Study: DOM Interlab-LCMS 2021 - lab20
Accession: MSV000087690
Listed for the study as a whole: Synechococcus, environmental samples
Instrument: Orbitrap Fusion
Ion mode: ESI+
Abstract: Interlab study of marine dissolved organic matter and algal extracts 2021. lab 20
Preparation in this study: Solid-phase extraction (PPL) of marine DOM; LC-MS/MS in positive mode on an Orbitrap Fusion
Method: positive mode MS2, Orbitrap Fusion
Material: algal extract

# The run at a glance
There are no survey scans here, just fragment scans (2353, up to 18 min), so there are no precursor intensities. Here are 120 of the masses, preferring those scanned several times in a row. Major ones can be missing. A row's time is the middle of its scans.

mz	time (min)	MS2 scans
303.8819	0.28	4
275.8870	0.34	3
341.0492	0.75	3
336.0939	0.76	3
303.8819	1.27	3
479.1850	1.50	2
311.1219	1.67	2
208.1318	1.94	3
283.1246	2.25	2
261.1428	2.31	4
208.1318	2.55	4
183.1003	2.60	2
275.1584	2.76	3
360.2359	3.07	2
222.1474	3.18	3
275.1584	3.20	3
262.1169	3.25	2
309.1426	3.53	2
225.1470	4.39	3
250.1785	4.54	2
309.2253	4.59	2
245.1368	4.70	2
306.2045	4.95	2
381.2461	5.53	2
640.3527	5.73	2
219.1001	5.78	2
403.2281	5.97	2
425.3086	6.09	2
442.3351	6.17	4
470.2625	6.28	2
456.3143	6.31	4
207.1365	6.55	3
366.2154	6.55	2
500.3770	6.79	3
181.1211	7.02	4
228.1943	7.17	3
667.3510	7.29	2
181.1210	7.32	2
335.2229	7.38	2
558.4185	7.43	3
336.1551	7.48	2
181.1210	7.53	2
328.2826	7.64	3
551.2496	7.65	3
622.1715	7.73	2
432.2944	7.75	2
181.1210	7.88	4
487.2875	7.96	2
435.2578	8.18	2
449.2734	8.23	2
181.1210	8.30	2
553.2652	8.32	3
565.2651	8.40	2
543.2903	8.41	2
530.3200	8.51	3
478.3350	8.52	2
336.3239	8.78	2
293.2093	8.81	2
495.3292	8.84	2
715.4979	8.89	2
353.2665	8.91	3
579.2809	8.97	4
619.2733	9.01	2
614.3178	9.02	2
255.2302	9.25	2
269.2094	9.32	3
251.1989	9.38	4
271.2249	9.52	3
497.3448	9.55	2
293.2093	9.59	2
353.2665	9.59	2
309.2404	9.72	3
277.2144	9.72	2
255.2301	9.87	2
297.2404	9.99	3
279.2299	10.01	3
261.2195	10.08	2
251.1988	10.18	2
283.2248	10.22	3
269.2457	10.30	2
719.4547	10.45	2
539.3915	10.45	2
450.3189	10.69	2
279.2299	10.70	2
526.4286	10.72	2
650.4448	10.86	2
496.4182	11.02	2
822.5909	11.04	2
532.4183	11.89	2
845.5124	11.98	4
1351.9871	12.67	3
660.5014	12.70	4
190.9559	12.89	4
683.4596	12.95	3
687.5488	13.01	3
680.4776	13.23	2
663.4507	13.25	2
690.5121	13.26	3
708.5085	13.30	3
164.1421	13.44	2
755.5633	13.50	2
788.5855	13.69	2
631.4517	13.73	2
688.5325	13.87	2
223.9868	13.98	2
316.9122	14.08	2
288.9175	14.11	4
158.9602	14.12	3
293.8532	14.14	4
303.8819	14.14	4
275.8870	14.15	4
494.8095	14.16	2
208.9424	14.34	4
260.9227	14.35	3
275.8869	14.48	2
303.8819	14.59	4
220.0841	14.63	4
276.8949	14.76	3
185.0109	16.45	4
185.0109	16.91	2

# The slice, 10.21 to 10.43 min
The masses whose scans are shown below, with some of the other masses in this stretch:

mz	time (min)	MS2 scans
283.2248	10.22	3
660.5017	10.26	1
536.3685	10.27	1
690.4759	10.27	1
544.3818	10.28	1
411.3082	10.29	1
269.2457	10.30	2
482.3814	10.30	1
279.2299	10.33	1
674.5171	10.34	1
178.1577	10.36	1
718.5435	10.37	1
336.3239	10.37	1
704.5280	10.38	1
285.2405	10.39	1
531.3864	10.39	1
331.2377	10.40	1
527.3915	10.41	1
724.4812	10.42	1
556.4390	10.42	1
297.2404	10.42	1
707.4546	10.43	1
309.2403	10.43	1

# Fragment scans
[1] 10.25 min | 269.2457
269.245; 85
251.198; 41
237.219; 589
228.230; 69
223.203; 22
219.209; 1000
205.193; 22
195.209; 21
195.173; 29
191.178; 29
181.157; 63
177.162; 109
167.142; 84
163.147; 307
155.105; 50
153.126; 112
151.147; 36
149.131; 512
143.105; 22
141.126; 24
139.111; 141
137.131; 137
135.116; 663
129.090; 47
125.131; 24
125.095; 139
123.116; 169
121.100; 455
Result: Tentatively the lipid FA 16:1 methyl ester (C17H32O2, [M+H]+).
Peaks:
  121.100 C9H13+
  123.116 C9H15+ (loss of C8H18O2)
  125.095 C8H13O+ (loss of C9H20O)
  129.090 C7H13O2+ (loss of C10H20)
  135.116 C10H15+
  137.131 C10H17+ (loss of C7H16O2)
  139.111 C9H15O+ (loss of C8H18O)
  153.126 C10H17O+ (loss of C7H16O)
  155.105 C9H15O2+ (loss of C8H18)
  167.142 C11H19O+ (loss of C6H14O)
  181.157 C12H21O+ (loss of C5H12O)
  219.209 C16H27+
  237.219 C16H29O+ (loss of CH4O)
  269.245 C17H33O2+ (precursor)

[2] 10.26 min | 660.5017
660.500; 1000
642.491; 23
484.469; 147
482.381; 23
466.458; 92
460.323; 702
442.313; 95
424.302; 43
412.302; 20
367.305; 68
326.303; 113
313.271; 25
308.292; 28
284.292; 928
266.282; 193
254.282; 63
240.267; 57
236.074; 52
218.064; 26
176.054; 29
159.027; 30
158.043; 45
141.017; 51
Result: Ion C36H70NO9+, likely [M+H]+ of C36H69NO9; structure open.
Peaks:
  141.017 C6H5O4+
  158.043 C6H8NO4+
  236.074 C8H14NO7+
  240.267 C16H34N+
  254.282 C17H36N+
  266.282 C18H36N+
  284.292 C18H38NO+
  326.303 C20H40NO2+
  442.313 C24H44NO6+
  460.323 C24H46NO7+
  466.458 C30H60NO2+ (loss of C6H10O7)
  484.469 C30H62NO3+ (loss of C6H8O6)
  660.500 C36H70NO9+ (precursor)

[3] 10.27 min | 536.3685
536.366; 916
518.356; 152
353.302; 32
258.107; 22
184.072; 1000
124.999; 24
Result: Ion C27H55NO7P+, likely [M+H]+ of C27H54NO7P; structure open. Class: Glycerophospholipids.
Peaks:
  184.072 C5H15NO4P+
  518.356 C27H53NO6P+ (loss of H2O)
  536.366 C27H55NO7P+ (precursor)

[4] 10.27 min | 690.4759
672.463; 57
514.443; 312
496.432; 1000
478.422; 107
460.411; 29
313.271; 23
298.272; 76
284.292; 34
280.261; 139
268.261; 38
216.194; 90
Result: Tentative composition C36H68NO11+.
Peaks:
  216.194 C12H26NO2+
  280.261 C18H34NO+
  298.272 C18H36NO2+
  478.422 C30H56NO3+
  496.432 C30H58NO4+ (loss of C6H10O7)
  514.443 C30H60NO5+ (loss of C6H8O6)
  672.463 C36H66NO10+ (loss of H2O)

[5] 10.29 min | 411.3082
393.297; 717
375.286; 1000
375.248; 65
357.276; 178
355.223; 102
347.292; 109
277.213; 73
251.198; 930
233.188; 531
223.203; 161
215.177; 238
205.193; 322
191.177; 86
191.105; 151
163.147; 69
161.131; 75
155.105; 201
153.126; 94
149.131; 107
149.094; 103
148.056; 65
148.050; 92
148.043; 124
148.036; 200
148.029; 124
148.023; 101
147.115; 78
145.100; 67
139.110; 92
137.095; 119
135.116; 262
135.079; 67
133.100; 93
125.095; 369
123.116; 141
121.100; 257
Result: Composition C24H43O5+; not identified further.
Peaks:
  121.100 C9H13+
  123.116 C9H15+
  125.095 C8H13O+
  133.100 C10H13+
  135.079 C9H11O+
  135.116 C10H15+
  137.095 C9H13O+
  139.110 C9H15O+
  145.100 C11H13+
  147.115 C11H15+
  149.094 C10H13O+
  149.131 C11H17+
  153.126 C10H17O+
  155.105 C9H15O2+
  161.131 C12H17+
  163.147 C12H19+
  191.105 C12H15O2+
  191.177 C14H23+
  205.193 C15H25+
  215.177 C16H23+
  223.203 C15H27O+ (loss of C9H16O4)
  233.188 C16H25O+ (loss of C8H18O4)
  251.198 C16H27O2+ (loss of C8H16O3)
  277.213 C18H29O2+ (loss of C6H14O3)
  347.292 C23H39O2+ (loss of CH2O2 + H2O)
  357.276 C24H37O2+ (loss of 3 H2O)
  375.286 C24H39O3+ (loss of 2 H2O)
  393.297 C24H41O4+ (loss of H2O)

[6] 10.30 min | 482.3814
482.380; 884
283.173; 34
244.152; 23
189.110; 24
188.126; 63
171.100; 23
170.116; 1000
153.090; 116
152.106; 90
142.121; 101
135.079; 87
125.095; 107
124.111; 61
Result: Ranked ion formulas (unconfirmed): C28H52NO5+, score 0.82. If C28H52NO5+: peaks explained: 188.126 C9H18NO3+, 170.116 C9H16NO2+, 153.090 C9H13O2+, 152.106 C9H14NO+, 142.121 C8H16NO+, 135.079 C9H11O+, 125.095 C8H13O+, 124.111 C8H14N+.

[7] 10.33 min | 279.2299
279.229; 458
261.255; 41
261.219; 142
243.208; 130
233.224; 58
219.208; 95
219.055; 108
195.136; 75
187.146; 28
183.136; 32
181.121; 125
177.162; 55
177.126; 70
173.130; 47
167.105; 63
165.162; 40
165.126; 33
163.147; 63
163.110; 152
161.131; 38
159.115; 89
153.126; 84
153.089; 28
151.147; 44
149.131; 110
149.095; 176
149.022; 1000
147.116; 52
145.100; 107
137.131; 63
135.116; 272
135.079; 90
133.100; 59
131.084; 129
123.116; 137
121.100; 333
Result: Composition C18H31O2+; not identified further.
Peaks:
  121.100 C9H13+ (loss of C9H18O2)
  123.116 C9H15+ (loss of C9H16O2)
  131.084 C10H11+
  133.100 C10H13+ (loss of C8H18O2)
  135.079 C9H11O+ (loss of C9H20O)
  135.116 C10H15+ (loss of C8H16O2)
  137.131 C10H17+ (loss of C8H14O2)
  145.100 C11H13+
  147.116 C11H15+ (loss of C7H16O2)
  149.095 C10H13O+ (loss of C8H18O)
  149.131 C11H17+ (loss of C7H14O2)
  151.147 C11H19+ (loss of C7H12O2)
  153.126 C10H17O+ (loss of C8H14O)
  163.110 C11H15O+ (loss of C7H16O)
  163.147 C12H19+ (loss of C6H12O2)
  167.105 C10H15O2+ (loss of C8H16)
  177.126 C12H17O+ (loss of C6H14O)
  177.162 C13H21+ (loss of C5H10O2)
  181.121 C11H17O2+ (loss of C7H14)
  195.136 C12H19O2+ (loss of C6H12)
  219.208 C16H27+ (loss of C2H4O2)
  233.224 C17H29+ (loss of CH2O2)
  243.208 C18H27+ (loss of 2 H2O)
  261.219 C18H29O+ (loss of H2O)
  279.229 C18H31O2+ (precursor)

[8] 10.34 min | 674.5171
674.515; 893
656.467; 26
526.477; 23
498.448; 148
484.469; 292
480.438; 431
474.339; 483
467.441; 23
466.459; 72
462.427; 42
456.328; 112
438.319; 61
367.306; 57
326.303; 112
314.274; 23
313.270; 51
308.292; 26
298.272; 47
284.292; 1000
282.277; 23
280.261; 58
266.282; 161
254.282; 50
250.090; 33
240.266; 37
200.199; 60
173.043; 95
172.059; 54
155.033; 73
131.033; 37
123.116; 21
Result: Tentative composition C37H72NO9+.
Peaks:
  155.033 C7H7O4+
  172.059 C7H10NO4+
  173.043 C7H9O5+
  200.199 C12H26NO+
  254.282 C17H36N+
  266.282 C18H36N+
  280.261 C18H34NO+
  284.292 C18H38NO+
  298.272 C18H36NO2+
  313.270 C19H37O3+
  326.303 C20H40NO2+
  456.328 C25H46NO6+
  462.427 C30H56NO2+
  466.459 C30H60NO2+
  474.339 C25H48NO7+
  480.438 C30H58NO3+ (loss of C7H14O6)
  484.469 C30H62NO3+ (loss of C7H10O6)
  498.448 C30H60NO4+ (loss of C7H12O5)
  674.515 C37H72NO9+ (precursor)

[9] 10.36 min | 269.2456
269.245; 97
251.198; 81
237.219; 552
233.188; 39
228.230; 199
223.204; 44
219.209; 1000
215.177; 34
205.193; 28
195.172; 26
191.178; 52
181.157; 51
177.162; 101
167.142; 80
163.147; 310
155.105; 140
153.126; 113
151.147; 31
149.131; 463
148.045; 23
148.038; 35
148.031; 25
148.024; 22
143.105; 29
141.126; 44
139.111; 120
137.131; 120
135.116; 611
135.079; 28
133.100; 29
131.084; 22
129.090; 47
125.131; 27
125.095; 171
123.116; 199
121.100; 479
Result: Tentatively the lipid FA 16:1 methyl ester (C17H32O2, [M+H]+).
Peaks:
  121.100 C9H13+
  123.116 C9H15+ (loss of C8H18O2)
  125.095 C8H13O+ (loss of C9H20O)
  129.090 C7H13O2+ (loss of C10H20)
  135.116 C10H15+
  137.131 C10H17+ (loss of C7H16O2)
  139.111 C9H15O+ (loss of C8H18O)
  141.126 C9H17O+ (loss of C8H16O)
  153.126 C10H17O+ (loss of C7H16O)
  155.105 C9H15O2+ (loss of C8H18)
  167.142 C11H19O+ (loss of C6H14O)
  181.157 C12H21O+ (loss of C5H12O)
  191.178 C14H23+
  219.209 C16H27+
  223.204 C15H27O+ (loss of C2H6O)
  237.219 C16H29O+ (loss of CH4O)
  269.245 C17H33O2+ (precursor)

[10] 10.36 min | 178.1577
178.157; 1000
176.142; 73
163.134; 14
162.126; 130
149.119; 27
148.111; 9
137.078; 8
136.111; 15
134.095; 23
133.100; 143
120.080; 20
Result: Ion C12H20N+, likely [M+H]+ of C12H19N; structure open.
Peaks:
  120.080 C8H10N+ (loss of C4H10)
  133.100 C10H13+ (loss of C2H7N)
  134.095 C9H12N+ (loss of C3H8)
  136.111 C9H14N+ (loss of C3H6)
  148.111 C10H14N+ (loss of C2H6)
  149.119 C10H15N+•
  162.126 C11H16N+ (loss of CH4)
  178.157 C12H20N+ (precursor)
Ranked candidates for C12H19N [M+H]+:
  2,6-Diisopropylaniline, CC(C)c1cccc(C(C)C)c1N: 0.31
  not listed: 0.69

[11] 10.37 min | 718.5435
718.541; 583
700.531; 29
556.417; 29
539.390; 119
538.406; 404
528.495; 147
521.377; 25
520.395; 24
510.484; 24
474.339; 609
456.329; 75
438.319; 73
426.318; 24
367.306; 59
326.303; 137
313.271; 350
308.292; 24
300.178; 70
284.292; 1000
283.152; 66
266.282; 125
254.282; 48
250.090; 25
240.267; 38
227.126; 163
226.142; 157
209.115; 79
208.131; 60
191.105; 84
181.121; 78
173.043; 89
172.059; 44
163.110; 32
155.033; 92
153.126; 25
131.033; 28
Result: Low-mass fragments fit 173.043 C7H9O5+, 155.033 C7H7O4+.

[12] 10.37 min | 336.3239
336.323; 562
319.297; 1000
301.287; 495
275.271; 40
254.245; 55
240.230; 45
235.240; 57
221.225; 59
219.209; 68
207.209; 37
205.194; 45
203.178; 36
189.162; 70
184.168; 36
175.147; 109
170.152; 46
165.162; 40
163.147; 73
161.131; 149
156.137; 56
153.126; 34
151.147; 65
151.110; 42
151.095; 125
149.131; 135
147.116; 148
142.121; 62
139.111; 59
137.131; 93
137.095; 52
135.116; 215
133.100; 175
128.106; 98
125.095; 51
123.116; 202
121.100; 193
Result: Composition C22H42NO+; not identified further.
Peaks:
  121.100 C9H13+
  123.116 C9H15+
  125.095 C8H13O+
  128.106 C7H14NO+
  133.100 C10H13+
  135.116 C10H15+
  137.095 C9H13O+ (loss of C13H29N)
  137.131 C10H17+ (loss of C12H25NO)
  139.111 C9H15O+ (loss of C13H27N)
  142.121 C8H16NO+ (loss of C14H26)
  147.116 C11H15+
  149.131 C11H17+ (loss of C11H25NO)
  151.110 C10H15O+ (loss of C12H27N)
  151.147 C11H19+ (loss of C11H23NO)
  156.137 C9H18NO+ (loss of C13H24)
  161.131 C12H17+
  163.147 C12H19+ (loss of C10H23NO)
  165.162 C12H21+ (loss of C10H21NO)
  170.152 C10H20NO+ (loss of C12H22)
  175.147 C13H19+
  205.194 C15H25+ (loss of C7H17NO)
  219.209 C16H27+ (loss of C6H15NO)
  221.225 C16H29+ (loss of C6H13NO)
  235.240 C17H31+ (loss of C5H11NO)
  240.230 C15H30NO+ (loss of C7H12)
  254.245 C16H32NO+ (loss of C6H10)
  275.271 C20H35+ (loss of C2H7NO)
  301.287 C22H37+ (loss of H2O + NH3)
  319.297 C22H39O+ (loss of NH3)
  336.323 C22H42NO+ (precursor)

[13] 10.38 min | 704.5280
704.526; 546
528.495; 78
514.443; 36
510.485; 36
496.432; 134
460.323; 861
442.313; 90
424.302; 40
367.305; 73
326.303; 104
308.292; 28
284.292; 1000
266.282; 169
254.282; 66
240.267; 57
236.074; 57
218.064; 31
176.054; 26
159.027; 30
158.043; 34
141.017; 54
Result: Tentatively Alpha-Galactouronosylceramide II, CCCCCCCCCCCCCCCC(O)C(COC1OC(C(=O)O)C(O)C(O)C1O)NC(=O)C(O)CCCCCCCCCCCC or a related isomer (C38H73NO10, [M+H]+).
Peaks:
  141.017 C6H5O4+
  236.074 C8H14NO7+
  240.267 C16H34N+
  254.282 C17H36N+
  266.282 C18H36N+
  284.292 C18H38NO+
  326.303 C20H40NO2+
  442.313 C24H44NO6+
  460.323 C24H46NO7+
  496.432 C30H58NO4+
  528.495 C32H66NO4+ (loss of C6H8O6)
  704.526 C38H74NO10+ (precursor)

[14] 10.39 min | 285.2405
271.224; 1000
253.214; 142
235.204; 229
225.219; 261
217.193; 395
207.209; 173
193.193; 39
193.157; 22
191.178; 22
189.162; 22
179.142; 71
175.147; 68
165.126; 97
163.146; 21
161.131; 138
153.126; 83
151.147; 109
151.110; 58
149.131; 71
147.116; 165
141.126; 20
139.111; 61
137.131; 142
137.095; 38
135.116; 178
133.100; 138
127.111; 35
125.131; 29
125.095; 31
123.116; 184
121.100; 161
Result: Ion C17H33O3+, likely [M+H]+ of C17H32O3; structure open. Class: Fatty Acyls.
Peaks:
  121.100 C9H13+
  123.116 C9H15+ (loss of C8H18O3)
  133.100 C10H13+
  135.116 C10H15+
  137.131 C10H17+ (loss of C7H16O3)
  139.111 C9H15O+ (loss of C8H18O2)
  147.116 C11H15+
  149.131 C11H17+
  151.110 C10H15O+
  151.147 C11H19+ (loss of C6H14O3)
  153.126 C10H17O+ (loss of C7H16O2)
  207.209 C15H27+ (loss of C2H6O3)
  217.193 C16H25+
  225.219 C15H29O+ (loss of C2H4O2)
  235.204 C16H27O+
  253.214 C16H29O2+ (loss of CH4O)
  271.224 C16H31O3+ (loss of CH2)

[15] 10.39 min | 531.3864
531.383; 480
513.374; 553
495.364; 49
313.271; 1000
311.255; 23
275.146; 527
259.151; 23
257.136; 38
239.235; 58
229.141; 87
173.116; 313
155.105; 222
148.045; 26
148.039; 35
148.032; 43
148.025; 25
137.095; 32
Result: Ion C29H55O8+; neutral C29H54O8, RDBE 3; structure open.
Peaks:
  155.105 C9H15O2+
  173.116 C9H17O3+
  229.141 C12H21O4+
  239.235 C16H31O+
  275.146 C13H23O6+
  313.271 C19H37O3+
  495.364 C29H51O6+ (loss of 2 H2O)
  513.374 C29H53O7+ (loss of H2O)
  531.383 C29H55O8+ (precursor)

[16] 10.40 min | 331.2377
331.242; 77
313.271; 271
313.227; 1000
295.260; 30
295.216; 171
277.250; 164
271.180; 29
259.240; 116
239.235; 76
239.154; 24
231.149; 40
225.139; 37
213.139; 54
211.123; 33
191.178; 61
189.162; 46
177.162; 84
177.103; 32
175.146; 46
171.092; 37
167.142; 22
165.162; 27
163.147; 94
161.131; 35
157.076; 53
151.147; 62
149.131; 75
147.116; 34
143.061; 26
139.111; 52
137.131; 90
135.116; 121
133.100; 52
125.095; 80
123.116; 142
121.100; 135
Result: Neutral losses: H2O to 313.227, 2 H2O to 295.216. Low-mass fragments fit 163.147 C12H19+, 151.147 C11H19+, 149.131 C11H17+, 139.111 C9H15O+, 137.131 C10H17+, 135.116 C10H15+, 133.100 C10H13+, 125.095 C8H13O+, 123.116 C9H15+, 121.100 C9H13+. Ranked ion formulas (unconfirmed): C19H36ClO2+, score 0.21.

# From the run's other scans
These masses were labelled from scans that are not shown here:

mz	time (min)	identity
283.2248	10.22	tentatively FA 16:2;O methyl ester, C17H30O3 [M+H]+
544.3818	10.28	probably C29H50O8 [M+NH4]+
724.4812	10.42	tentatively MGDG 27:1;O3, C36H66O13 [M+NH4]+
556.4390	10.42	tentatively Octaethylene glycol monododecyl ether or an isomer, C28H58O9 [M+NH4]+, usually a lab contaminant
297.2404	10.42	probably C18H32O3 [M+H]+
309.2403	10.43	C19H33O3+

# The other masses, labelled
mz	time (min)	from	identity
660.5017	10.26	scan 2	probably C36H69NO9 [M+H]+
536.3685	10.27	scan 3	probably C27H54NO7P [M+H]+
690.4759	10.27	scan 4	tentatively C36H68NO11+
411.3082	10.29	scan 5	C24H43O5+
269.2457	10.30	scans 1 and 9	tentatively FA 16:1 methyl ester, C17H32O2 [M+H]+
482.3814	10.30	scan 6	unknown
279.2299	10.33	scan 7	C18H31O2+
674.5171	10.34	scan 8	tentatively C37H72NO9+
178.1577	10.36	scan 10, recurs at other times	probably C12H19N [M+H]+ (perhaps background, or a peak's tail)
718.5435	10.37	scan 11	unknown
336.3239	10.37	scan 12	C22H42NO+
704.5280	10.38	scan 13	tentatively Alpha-Galactouronosylceramide II or an isomer, C38H73NO10 [M+H]+
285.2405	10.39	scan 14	probably C17H32O3 [M+H]+
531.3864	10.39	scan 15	C29H55O8+
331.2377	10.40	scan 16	unknown
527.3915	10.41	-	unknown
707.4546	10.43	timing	probably [M+H]+ of the molecule that gives 724.4812 (tentatively MGDG 27:1;O3)

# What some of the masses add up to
- At 10.42 min, 2 masses probably come from one molecule, tentatively MGDG 27:1;O3 (C36H66O13): 724.4812 [M+NH4]+ and 707.4546 [M+H]+.